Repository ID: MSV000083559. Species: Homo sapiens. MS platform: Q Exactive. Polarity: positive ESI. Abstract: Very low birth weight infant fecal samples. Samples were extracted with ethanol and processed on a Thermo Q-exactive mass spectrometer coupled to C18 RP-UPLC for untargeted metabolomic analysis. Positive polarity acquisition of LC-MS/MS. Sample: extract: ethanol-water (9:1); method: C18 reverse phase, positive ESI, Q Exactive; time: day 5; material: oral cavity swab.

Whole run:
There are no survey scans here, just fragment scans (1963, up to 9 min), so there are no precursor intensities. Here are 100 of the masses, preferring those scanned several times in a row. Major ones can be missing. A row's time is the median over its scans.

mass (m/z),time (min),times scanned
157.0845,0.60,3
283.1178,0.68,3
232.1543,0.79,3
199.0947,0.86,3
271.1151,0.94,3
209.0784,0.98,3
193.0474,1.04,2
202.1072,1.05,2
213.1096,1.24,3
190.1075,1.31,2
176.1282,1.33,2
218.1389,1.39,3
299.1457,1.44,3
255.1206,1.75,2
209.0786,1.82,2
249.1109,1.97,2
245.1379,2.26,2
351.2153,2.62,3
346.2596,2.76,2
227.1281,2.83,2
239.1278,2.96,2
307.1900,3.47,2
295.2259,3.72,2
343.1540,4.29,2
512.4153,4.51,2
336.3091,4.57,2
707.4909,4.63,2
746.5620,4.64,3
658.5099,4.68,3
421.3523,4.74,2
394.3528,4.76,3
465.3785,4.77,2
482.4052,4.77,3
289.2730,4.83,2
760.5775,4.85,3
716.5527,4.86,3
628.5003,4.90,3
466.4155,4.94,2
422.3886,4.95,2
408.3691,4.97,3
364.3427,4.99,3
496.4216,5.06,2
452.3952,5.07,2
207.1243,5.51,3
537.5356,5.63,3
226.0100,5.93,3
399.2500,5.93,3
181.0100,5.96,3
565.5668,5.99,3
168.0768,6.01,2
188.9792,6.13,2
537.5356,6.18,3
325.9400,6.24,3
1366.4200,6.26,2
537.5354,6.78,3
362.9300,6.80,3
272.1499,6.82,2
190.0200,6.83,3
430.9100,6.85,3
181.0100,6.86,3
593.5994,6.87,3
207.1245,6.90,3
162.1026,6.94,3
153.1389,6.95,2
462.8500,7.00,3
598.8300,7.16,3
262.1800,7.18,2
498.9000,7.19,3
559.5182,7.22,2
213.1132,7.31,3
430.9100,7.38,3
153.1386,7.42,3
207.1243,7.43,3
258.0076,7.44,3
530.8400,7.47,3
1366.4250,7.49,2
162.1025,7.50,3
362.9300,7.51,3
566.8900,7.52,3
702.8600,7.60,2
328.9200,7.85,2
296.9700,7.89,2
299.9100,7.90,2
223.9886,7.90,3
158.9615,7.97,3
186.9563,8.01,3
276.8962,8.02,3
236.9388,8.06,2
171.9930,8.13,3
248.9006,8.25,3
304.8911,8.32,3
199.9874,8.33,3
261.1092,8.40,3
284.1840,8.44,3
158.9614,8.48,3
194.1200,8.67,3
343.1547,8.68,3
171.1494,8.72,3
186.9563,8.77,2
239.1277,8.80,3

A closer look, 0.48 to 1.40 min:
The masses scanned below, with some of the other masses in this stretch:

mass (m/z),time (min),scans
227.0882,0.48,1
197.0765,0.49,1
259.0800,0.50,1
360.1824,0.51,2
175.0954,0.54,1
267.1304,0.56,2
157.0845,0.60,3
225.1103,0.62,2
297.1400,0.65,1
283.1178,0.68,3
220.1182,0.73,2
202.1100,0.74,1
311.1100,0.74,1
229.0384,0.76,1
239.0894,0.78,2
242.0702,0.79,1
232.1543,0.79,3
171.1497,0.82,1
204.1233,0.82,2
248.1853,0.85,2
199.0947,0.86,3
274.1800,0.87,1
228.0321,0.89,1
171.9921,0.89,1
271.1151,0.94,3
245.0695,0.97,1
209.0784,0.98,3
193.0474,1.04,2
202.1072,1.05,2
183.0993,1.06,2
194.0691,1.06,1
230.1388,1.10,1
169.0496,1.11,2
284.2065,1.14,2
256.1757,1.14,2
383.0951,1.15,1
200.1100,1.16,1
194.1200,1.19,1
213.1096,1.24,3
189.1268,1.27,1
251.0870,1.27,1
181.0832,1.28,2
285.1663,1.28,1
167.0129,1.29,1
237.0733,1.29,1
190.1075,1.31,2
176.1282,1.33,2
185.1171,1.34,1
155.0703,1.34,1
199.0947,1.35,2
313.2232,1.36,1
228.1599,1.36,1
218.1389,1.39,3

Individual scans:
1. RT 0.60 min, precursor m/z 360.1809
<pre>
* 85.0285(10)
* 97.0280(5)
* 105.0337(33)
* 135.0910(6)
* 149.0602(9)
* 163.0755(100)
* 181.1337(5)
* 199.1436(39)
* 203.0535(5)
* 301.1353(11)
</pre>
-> Ion formula C20H26NO5+; adduct and structure open. (p = 0.96).
Fragment ions: m/z 163.0755 C10H11O2+; m/z 149.0602 C9H9O2+; m/z 105.0337 C7H5O+; m/z 97.0280 C5H5O2+; m/z 85.0285 C4H5O2+

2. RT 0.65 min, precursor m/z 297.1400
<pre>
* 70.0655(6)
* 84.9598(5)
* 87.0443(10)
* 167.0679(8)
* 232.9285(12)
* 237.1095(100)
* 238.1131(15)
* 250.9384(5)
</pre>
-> Low-mass fragments fit 87.0443 C4H7O2+, 70.0655 C4H8N+. No formula scored well. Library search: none.

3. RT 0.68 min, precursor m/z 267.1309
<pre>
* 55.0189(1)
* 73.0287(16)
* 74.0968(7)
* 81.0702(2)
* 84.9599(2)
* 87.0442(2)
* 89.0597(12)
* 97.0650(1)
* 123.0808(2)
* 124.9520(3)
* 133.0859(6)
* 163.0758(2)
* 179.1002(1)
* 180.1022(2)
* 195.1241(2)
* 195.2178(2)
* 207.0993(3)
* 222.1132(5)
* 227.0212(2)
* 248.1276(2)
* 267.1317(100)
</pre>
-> Ion formula C11H20N2NaO4+; adduct and structure open. Another ion of the same compound would help confirm this. (p = 0.94).
Fragment ions: m/z 267.1317 C11H20N2NaO4+ precursor; m/z 207.0993 C10H16NaO3+ loss of CH4N2O; m/z 180.1022 C10H14NO2+; m/z 163.0758 C10H11O2+; m/z 133.0859 C6H13O3+; m/z 123.0808 C8H11O+; m/z 97.0650 C6H9O+; m/z 89.0597 C4H9O2+; m/z 87.0442 C4H7O2+; m/z 81.0702 C6H9+; m/z 74.0968 C4H12N+; m/z 73.0287 C3H5O2+; m/z 55.0189 C3H3O+

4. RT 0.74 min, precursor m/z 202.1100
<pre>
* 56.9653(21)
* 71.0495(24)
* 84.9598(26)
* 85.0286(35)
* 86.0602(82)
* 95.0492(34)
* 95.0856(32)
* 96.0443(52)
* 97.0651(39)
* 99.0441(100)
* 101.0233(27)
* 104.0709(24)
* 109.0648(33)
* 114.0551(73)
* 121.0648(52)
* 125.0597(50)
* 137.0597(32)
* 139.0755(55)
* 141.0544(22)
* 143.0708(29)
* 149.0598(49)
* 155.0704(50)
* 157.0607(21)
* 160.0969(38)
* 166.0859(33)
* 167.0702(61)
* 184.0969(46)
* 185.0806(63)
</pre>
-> Low-mass fragments fit 95.0856 C7H11+. No formula scored well. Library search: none.

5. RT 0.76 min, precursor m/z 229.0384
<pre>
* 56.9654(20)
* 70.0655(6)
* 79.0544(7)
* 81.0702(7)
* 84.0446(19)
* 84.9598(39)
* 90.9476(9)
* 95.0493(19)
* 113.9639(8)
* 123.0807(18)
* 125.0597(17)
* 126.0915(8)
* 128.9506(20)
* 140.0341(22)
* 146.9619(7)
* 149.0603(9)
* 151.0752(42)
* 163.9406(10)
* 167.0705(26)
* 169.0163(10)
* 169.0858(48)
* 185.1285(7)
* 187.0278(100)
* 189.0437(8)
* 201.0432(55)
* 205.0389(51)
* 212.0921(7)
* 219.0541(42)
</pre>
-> Likely calcium adduct ion: CaC9H12NO2Na+. (p = 0.56)

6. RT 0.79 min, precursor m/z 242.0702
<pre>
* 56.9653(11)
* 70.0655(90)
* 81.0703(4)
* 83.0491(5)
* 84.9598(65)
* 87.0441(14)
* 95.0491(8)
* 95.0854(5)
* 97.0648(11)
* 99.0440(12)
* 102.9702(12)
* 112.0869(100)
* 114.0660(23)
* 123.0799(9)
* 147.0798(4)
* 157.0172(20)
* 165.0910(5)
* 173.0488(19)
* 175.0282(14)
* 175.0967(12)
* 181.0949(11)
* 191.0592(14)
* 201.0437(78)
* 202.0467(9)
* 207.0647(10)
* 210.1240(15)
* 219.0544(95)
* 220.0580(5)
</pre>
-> Low-mass fragments fit 87.0441 C4H7O2+, 70.0655 C4H8N+. Often a marker: 70.0655 (proline immonium); isomers are possible. No formula scored well. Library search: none.

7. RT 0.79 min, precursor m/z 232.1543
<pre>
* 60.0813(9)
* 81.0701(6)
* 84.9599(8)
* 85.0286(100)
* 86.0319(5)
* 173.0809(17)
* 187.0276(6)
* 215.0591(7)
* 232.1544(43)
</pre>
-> Lipid: CAR 4:0 (C11H21NO4, [M+H]+).
Fragment ions: m/z 232.1544 C11H22NO4+ precursor; m/z 173.0809 C8H13O4+ loss of C3H9N; m/z 85.0286 C4H5O2+; m/z 81.0701 C6H9+; m/z 60.0813 C3H10N+

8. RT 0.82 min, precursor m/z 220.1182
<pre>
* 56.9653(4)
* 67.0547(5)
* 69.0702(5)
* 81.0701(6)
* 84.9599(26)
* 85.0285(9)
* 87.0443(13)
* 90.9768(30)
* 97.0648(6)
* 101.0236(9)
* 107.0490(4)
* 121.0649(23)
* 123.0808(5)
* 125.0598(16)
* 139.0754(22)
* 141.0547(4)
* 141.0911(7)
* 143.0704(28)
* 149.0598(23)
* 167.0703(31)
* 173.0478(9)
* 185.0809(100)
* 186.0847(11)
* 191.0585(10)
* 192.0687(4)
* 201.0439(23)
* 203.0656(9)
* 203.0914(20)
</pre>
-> C9H18NO5+; most likely C9H14O5 as [M+NH4]+. No structure assigned. (p = 0.96).
Fragment ions: m/z 203.0914 C9H15O5+ loss of NH3; m/z 185.0809 C9H13O4+ loss of H2O + NH3; m/z 167.0703 C9H11O3+ loss of 2 H2O + NH3; m/z 149.0598 C9H9O2+; m/z 143.0704 C7H11O3+ loss of C2H7NO2; m/z 141.0911 C8H13O2+ loss of CH5NO3; m/z 141.0547 C7H9O3+; m/z 139.0754 C8H11O2+; m/z 125.0598 C7H9O2+; m/z 123.0808 C8H11O+; m/z 121.0649 C8H9O+; m/z 107.0490 C7H7O+; m/z 101.0236 C4H5O3+; m/z 97.0648 C6H9O+; m/z 87.0443 C4H7O2+; m/z 85.0285 C4H5O2+; m/z 81.0701 C6H9+; m/z 69.0702 C5H9+; m/z 67.0547 C5H7+
Possible structures for C9H14O5 [M+NH4]+ (probability): 3-hydroxy-4-(6-oxooxan-2-yl)butanoic acid, O=C(O)CC(O)CC1CCCC(=O)O1: 4%; 4-oxononanedioic acid, O=C(O)CCCCC(=O)CCC(=O)O: 4%; O=C(O)CCC1CCC(CC(=O)O)O1 (in silico): 3%; other: 89%

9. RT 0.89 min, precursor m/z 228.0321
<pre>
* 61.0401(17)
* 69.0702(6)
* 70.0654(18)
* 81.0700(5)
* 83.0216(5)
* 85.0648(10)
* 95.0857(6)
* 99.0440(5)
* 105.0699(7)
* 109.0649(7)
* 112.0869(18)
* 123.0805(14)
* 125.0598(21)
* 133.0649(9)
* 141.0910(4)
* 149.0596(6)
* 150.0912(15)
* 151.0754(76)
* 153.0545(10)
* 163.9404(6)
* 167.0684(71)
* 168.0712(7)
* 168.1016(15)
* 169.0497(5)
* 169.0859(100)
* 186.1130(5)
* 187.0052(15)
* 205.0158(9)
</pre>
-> Low-mass fragments fit 105.0699 C8H9+, 81.0700 C6H9+, 70.0654 C4H8N+, 69.0702 C5H9+. Often a marker: 70.0654 (proline immonium); isomers are possible. No formula scored well. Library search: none.

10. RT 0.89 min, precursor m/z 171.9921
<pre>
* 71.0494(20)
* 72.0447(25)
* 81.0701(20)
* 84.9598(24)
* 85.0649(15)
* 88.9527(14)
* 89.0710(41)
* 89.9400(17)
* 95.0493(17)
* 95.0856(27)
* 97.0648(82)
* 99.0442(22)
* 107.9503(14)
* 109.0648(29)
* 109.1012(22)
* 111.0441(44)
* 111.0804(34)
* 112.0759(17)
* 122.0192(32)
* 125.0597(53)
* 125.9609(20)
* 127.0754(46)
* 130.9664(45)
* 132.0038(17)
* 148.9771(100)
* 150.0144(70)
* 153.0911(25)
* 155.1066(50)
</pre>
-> Likely inorganic or metal-containing ion. A better scan would help confirm this. (p = 0.76)

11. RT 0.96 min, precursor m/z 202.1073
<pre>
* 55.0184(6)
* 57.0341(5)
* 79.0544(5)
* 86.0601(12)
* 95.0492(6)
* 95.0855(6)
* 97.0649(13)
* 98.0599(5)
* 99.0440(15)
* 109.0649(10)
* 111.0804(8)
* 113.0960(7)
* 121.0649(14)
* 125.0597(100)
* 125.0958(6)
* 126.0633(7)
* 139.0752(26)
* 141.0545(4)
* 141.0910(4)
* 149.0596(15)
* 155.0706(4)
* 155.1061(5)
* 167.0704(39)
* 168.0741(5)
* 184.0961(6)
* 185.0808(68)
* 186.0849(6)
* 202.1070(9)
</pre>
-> Ion formula C9H16NO4+; adduct and structure open. (p = 1.00).
Fragment ions: m/z 202.1070 C9H16NO4+ precursor; m/z 185.0808 C9H13O4+ loss of NH3; m/z 184.0961 C9H14NO3+ loss of H2O; m/z 167.0704 C9H11O3+ loss of H2O + NH3; m/z 155.0706 C8H11O3+ loss of CH5NO; m/z 149.0596 C9H9O2+ loss of 2 H2O + NH3; m/z 141.0910 C8H13O2+ loss of CH3NO2; m/z 141.0545 C7H9O3+ loss of C2H7NO; m/z 139.0752 C8H11O2+ loss of CH5NO2; m/z 125.0958 C8H13O+ loss of CH3NO3; m/z 125.0597 C7H9O2+ loss of C2H7NO2; m/z 121.0649 C8H9O+; m/z 113.0960 C7H13O+ loss of C2H3NO3; m/z 111.0804 C7H11O+ loss of C2H5NO3; m/z 109.0649 C7H9O+ loss of C2H7NO3; m/z 99.0440 C5H7O2+; m/z 97.0649 C6H9O+; m/z 95.0855 C7H11+; m/z 95.0492 C6H7O+; m/z 79.0544 C6H7+; m/z 57.0341 C3H5O+; m/z 55.0184 C3H3O+

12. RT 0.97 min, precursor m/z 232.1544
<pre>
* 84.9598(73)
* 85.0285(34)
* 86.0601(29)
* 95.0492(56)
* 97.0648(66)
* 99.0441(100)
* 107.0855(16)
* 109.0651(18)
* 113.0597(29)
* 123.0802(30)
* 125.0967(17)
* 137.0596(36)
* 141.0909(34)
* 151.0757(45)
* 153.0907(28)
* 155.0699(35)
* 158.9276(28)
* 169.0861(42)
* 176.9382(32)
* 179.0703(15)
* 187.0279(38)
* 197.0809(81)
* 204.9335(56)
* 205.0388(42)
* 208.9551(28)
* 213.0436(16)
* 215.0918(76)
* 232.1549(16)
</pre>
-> Ion formula C11H22NO4+; adduct and structure open. (p = 0.93).
Fragment ions: m/z 232.1549 C11H22NO4+ precursor; m/z 169.0861 C9H13O3+; m/z 155.0699 C8H11O3+; m/z 153.0907 C9H13O2+; m/z 151.0757 C9H11O2+; m/z 141.0909 C8H13O2+ loss of C3H9NO2; m/z 137.0596 C8H9O2+; m/z 125.0967 C8H13O+; m/z 123.0802 C8H11O+; m/z 113.0597 C6H9O2+; m/z 109.0651 C7H9O+; m/z 107.0855 C8H11+; m/z 99.0441 C5H7O2+; m/z 97.0648 C6H9O+; m/z 95.0492 C6H7O+; m/z 85.0285 C4H5O2+

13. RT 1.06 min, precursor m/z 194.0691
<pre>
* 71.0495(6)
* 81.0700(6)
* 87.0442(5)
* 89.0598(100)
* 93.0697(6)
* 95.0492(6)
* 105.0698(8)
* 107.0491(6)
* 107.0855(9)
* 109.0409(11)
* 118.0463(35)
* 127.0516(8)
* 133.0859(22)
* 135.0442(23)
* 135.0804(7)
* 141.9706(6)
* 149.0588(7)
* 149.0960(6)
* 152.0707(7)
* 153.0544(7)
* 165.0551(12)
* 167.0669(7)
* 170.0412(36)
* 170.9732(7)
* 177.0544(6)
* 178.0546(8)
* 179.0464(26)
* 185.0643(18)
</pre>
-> Low-mass fragments fit 89.0598 C4H9O2+, 87.0442 C4H7O2+. Often a marker: 89.0598 (polyethylene glycol unit); isomers are possible. No formula scored well. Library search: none.

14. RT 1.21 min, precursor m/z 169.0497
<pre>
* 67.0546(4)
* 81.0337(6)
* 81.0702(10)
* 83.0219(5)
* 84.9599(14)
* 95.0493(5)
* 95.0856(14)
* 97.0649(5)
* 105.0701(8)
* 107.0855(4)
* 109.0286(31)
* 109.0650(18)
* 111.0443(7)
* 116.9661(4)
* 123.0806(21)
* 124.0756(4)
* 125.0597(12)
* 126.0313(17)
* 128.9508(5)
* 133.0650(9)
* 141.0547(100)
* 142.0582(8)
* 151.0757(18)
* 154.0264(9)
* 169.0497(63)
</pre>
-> C8H9O4+; most likely C8H8O4 as [M+H]+. No structure assigned. (p = 0.96).
Fragment ions: m/z 169.0497 C8H9O4+ precursor; m/z 141.0547 C7H9O3+ loss of CO; m/z 126.0313 C6H6O3+•; m/z 125.0597 C7H9O2+ loss of CO2; m/z 111.0443 C6H7O2+ loss of C2H2O2; m/z 109.0286 C6H5O2+ loss of C2H4O2; m/z 97.0649 C6H9O+ loss of C2O3; m/z 95.0493 C6H7O+ loss of C2H2O3; m/z 81.0702 C6H9+ loss of C2O4; m/z 81.0337 C5H5O+ loss of C3H4O3; m/z 67.0546 C5H7+
Possible structures for C8H8O4 [M+H]+ (probability): 2,6-Dimethoxyquinone, COC1=CC(=O)C=C(OC)C1=O: 18%; 2,5-Dimethoxy-1,4-benzoquinone, COC1=CC(=O)C(OC)=CC1=O: 14%; 4,5-dimethoxycyclohexa-3,5-diene-1,2-dione, COC1=CC(=O)C(=O)C=C1OC: 5%; 3,5-dimethoxycyclohexa-3,5-diene-1,2-dione, COC1=CC(=O)C(=O)C(OC)=C1: 4%; other: 59%

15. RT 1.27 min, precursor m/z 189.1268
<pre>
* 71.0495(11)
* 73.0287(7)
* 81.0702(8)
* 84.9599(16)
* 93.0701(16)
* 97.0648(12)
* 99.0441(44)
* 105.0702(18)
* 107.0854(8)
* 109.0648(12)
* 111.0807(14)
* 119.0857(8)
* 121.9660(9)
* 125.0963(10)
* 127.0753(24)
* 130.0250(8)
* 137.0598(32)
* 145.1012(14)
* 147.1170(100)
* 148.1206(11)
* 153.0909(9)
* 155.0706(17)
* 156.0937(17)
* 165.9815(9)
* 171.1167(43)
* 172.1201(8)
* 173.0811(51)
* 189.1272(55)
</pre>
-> Ion formula probably C13H17O+. (p = 0.78).
Fragment ions: m/z 189.1272 C13H17O+ precursor; m/z 171.1167 C13H15+ loss of H2O; m/z 156.0937 C12H12+•; m/z 147.1170 C11H15+ loss of C2H2O; m/z 145.1012 C11H13+ loss of C2H4O; m/z 125.0963 C8H13O+ loss of C5H4; m/z 119.0857 C9H11+ loss of C4H6O; m/z 111.0807 C7H11O+ loss of C6H6; m/z 109.0648 C7H9O+ loss of C6H8; m/z 107.0854 C8H11+ loss of C5H6O; m/z 105.0702 C8H9+ loss of C5H8O; m/z 97.0648 C6H9O+ loss of C7H8; m/z 93.0701 C7H9+ loss of C6H8O; m/z 81.0702 C6H9+; m/z 71.0495 C4H7O+

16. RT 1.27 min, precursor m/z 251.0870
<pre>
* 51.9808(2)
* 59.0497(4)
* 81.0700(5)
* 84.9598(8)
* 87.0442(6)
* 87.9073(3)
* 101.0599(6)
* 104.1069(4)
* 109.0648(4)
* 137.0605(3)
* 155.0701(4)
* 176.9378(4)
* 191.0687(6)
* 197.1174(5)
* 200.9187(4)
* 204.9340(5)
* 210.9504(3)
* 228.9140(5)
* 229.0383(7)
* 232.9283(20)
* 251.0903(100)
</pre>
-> Ion formula probably C11H16NaO5+. A better scan would help confirm this.

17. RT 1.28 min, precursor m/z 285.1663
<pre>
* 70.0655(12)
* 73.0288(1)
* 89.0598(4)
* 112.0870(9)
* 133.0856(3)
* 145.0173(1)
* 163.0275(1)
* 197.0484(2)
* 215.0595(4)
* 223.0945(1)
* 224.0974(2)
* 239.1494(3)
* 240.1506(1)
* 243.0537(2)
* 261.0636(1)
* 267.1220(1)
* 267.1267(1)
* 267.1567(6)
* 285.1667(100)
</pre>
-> Mass differences fit H2O to 267.1567. Low-mass fragments fit 89.0598 C4H9O2+, 73.0288 C3H5O2+, 70.0655 C4H8N+. Often a marker: 89.0598 (polyethylene glycol unit), 70.0655 (proline immonium); isomers are possible. No formula scored well. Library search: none.

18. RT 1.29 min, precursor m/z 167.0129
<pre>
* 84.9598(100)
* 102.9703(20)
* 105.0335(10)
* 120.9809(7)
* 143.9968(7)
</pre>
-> Likely inorganic or metal-containing ion. (p = 0.80)

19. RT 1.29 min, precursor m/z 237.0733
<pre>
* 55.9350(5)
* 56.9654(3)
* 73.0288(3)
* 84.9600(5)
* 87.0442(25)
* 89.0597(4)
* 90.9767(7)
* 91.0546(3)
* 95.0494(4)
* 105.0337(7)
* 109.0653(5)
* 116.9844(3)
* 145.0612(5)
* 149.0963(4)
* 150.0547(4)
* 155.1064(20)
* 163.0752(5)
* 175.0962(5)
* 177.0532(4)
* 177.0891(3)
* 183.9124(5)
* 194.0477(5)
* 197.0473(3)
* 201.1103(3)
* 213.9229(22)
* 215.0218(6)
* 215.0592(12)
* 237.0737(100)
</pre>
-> Ion formula probably C10H14NaO5+. A better scan would help confirm this.

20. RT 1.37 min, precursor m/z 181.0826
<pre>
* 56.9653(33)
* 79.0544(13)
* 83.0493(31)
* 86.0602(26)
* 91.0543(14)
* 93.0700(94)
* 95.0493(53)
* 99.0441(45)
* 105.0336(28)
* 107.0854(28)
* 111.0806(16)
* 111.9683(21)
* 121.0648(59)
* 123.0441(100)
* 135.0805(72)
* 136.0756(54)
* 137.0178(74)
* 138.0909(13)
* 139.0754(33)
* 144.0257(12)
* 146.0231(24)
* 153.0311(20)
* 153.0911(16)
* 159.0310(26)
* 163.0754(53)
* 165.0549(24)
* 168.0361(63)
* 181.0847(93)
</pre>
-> Ion formula probably C8H14NaO3+. A better scan would help confirm this.

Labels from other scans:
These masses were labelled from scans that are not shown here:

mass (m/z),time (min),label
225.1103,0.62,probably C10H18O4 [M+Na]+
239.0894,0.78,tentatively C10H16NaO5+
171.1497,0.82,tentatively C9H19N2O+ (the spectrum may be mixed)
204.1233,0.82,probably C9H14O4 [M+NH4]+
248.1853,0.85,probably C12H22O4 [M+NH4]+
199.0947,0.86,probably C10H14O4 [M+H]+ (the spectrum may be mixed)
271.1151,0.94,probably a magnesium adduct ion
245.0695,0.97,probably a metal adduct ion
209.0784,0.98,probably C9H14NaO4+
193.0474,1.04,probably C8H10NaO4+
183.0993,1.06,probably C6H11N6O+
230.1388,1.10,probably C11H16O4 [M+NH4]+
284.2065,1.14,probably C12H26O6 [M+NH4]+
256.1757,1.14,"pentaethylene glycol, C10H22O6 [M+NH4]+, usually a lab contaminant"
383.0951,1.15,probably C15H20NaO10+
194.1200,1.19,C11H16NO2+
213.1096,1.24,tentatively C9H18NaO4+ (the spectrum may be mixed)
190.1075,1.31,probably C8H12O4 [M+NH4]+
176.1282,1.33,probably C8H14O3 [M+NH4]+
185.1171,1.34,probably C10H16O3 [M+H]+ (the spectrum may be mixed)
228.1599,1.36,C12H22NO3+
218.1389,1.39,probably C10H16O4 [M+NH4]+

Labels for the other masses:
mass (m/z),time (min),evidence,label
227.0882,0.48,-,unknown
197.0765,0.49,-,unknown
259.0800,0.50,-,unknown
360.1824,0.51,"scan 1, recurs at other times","C20H26NO5+ (perhaps background, or a peak's tail)"
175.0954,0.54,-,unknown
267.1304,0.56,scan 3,probably C11H20N2NaO4+
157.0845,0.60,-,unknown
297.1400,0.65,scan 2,unknown
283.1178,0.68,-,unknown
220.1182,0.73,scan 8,probably C9H14O5 [M+NH4]+
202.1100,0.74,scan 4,unknown
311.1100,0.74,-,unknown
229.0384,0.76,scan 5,probably a calcium adduct ion
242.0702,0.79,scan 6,unknown
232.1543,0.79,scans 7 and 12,"CAR 4:0, C11H21NO4 [M+H]+"
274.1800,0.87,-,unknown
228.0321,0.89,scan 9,unknown
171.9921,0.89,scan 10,probably an inorganic or metal-containing ion
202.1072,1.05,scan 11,C9H16NO4+
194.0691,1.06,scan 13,unknown
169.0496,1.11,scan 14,probably C8H8O4 [M+H]+
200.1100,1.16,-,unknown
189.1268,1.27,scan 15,tentatively C13H17O+
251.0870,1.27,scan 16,tentatively C11H16NaO5+
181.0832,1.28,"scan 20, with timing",probably [M+Na]+ of the molecule that gives 176.1282 (C8H14O3)
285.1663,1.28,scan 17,unknown
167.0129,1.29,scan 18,probably an inorganic or metal-containing ion
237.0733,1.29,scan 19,tentatively C10H14NaO5+
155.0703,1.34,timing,probably [M+H-H2O]+ of the molecule that gives 190.1075 (C8H12O4)
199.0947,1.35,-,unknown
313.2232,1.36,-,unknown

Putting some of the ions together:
- At 1.31 min, 2 masses probably come from one molecule, C8H12O4: 190.1075 [M+NH4]+ and 155.0703 [M+H-H2O]+.
- At 1.33 min, 2 masses probably come from one molecule, C8H14O3: 176.1282 [M+NH4]+ and 181.0832 [M+Na]+.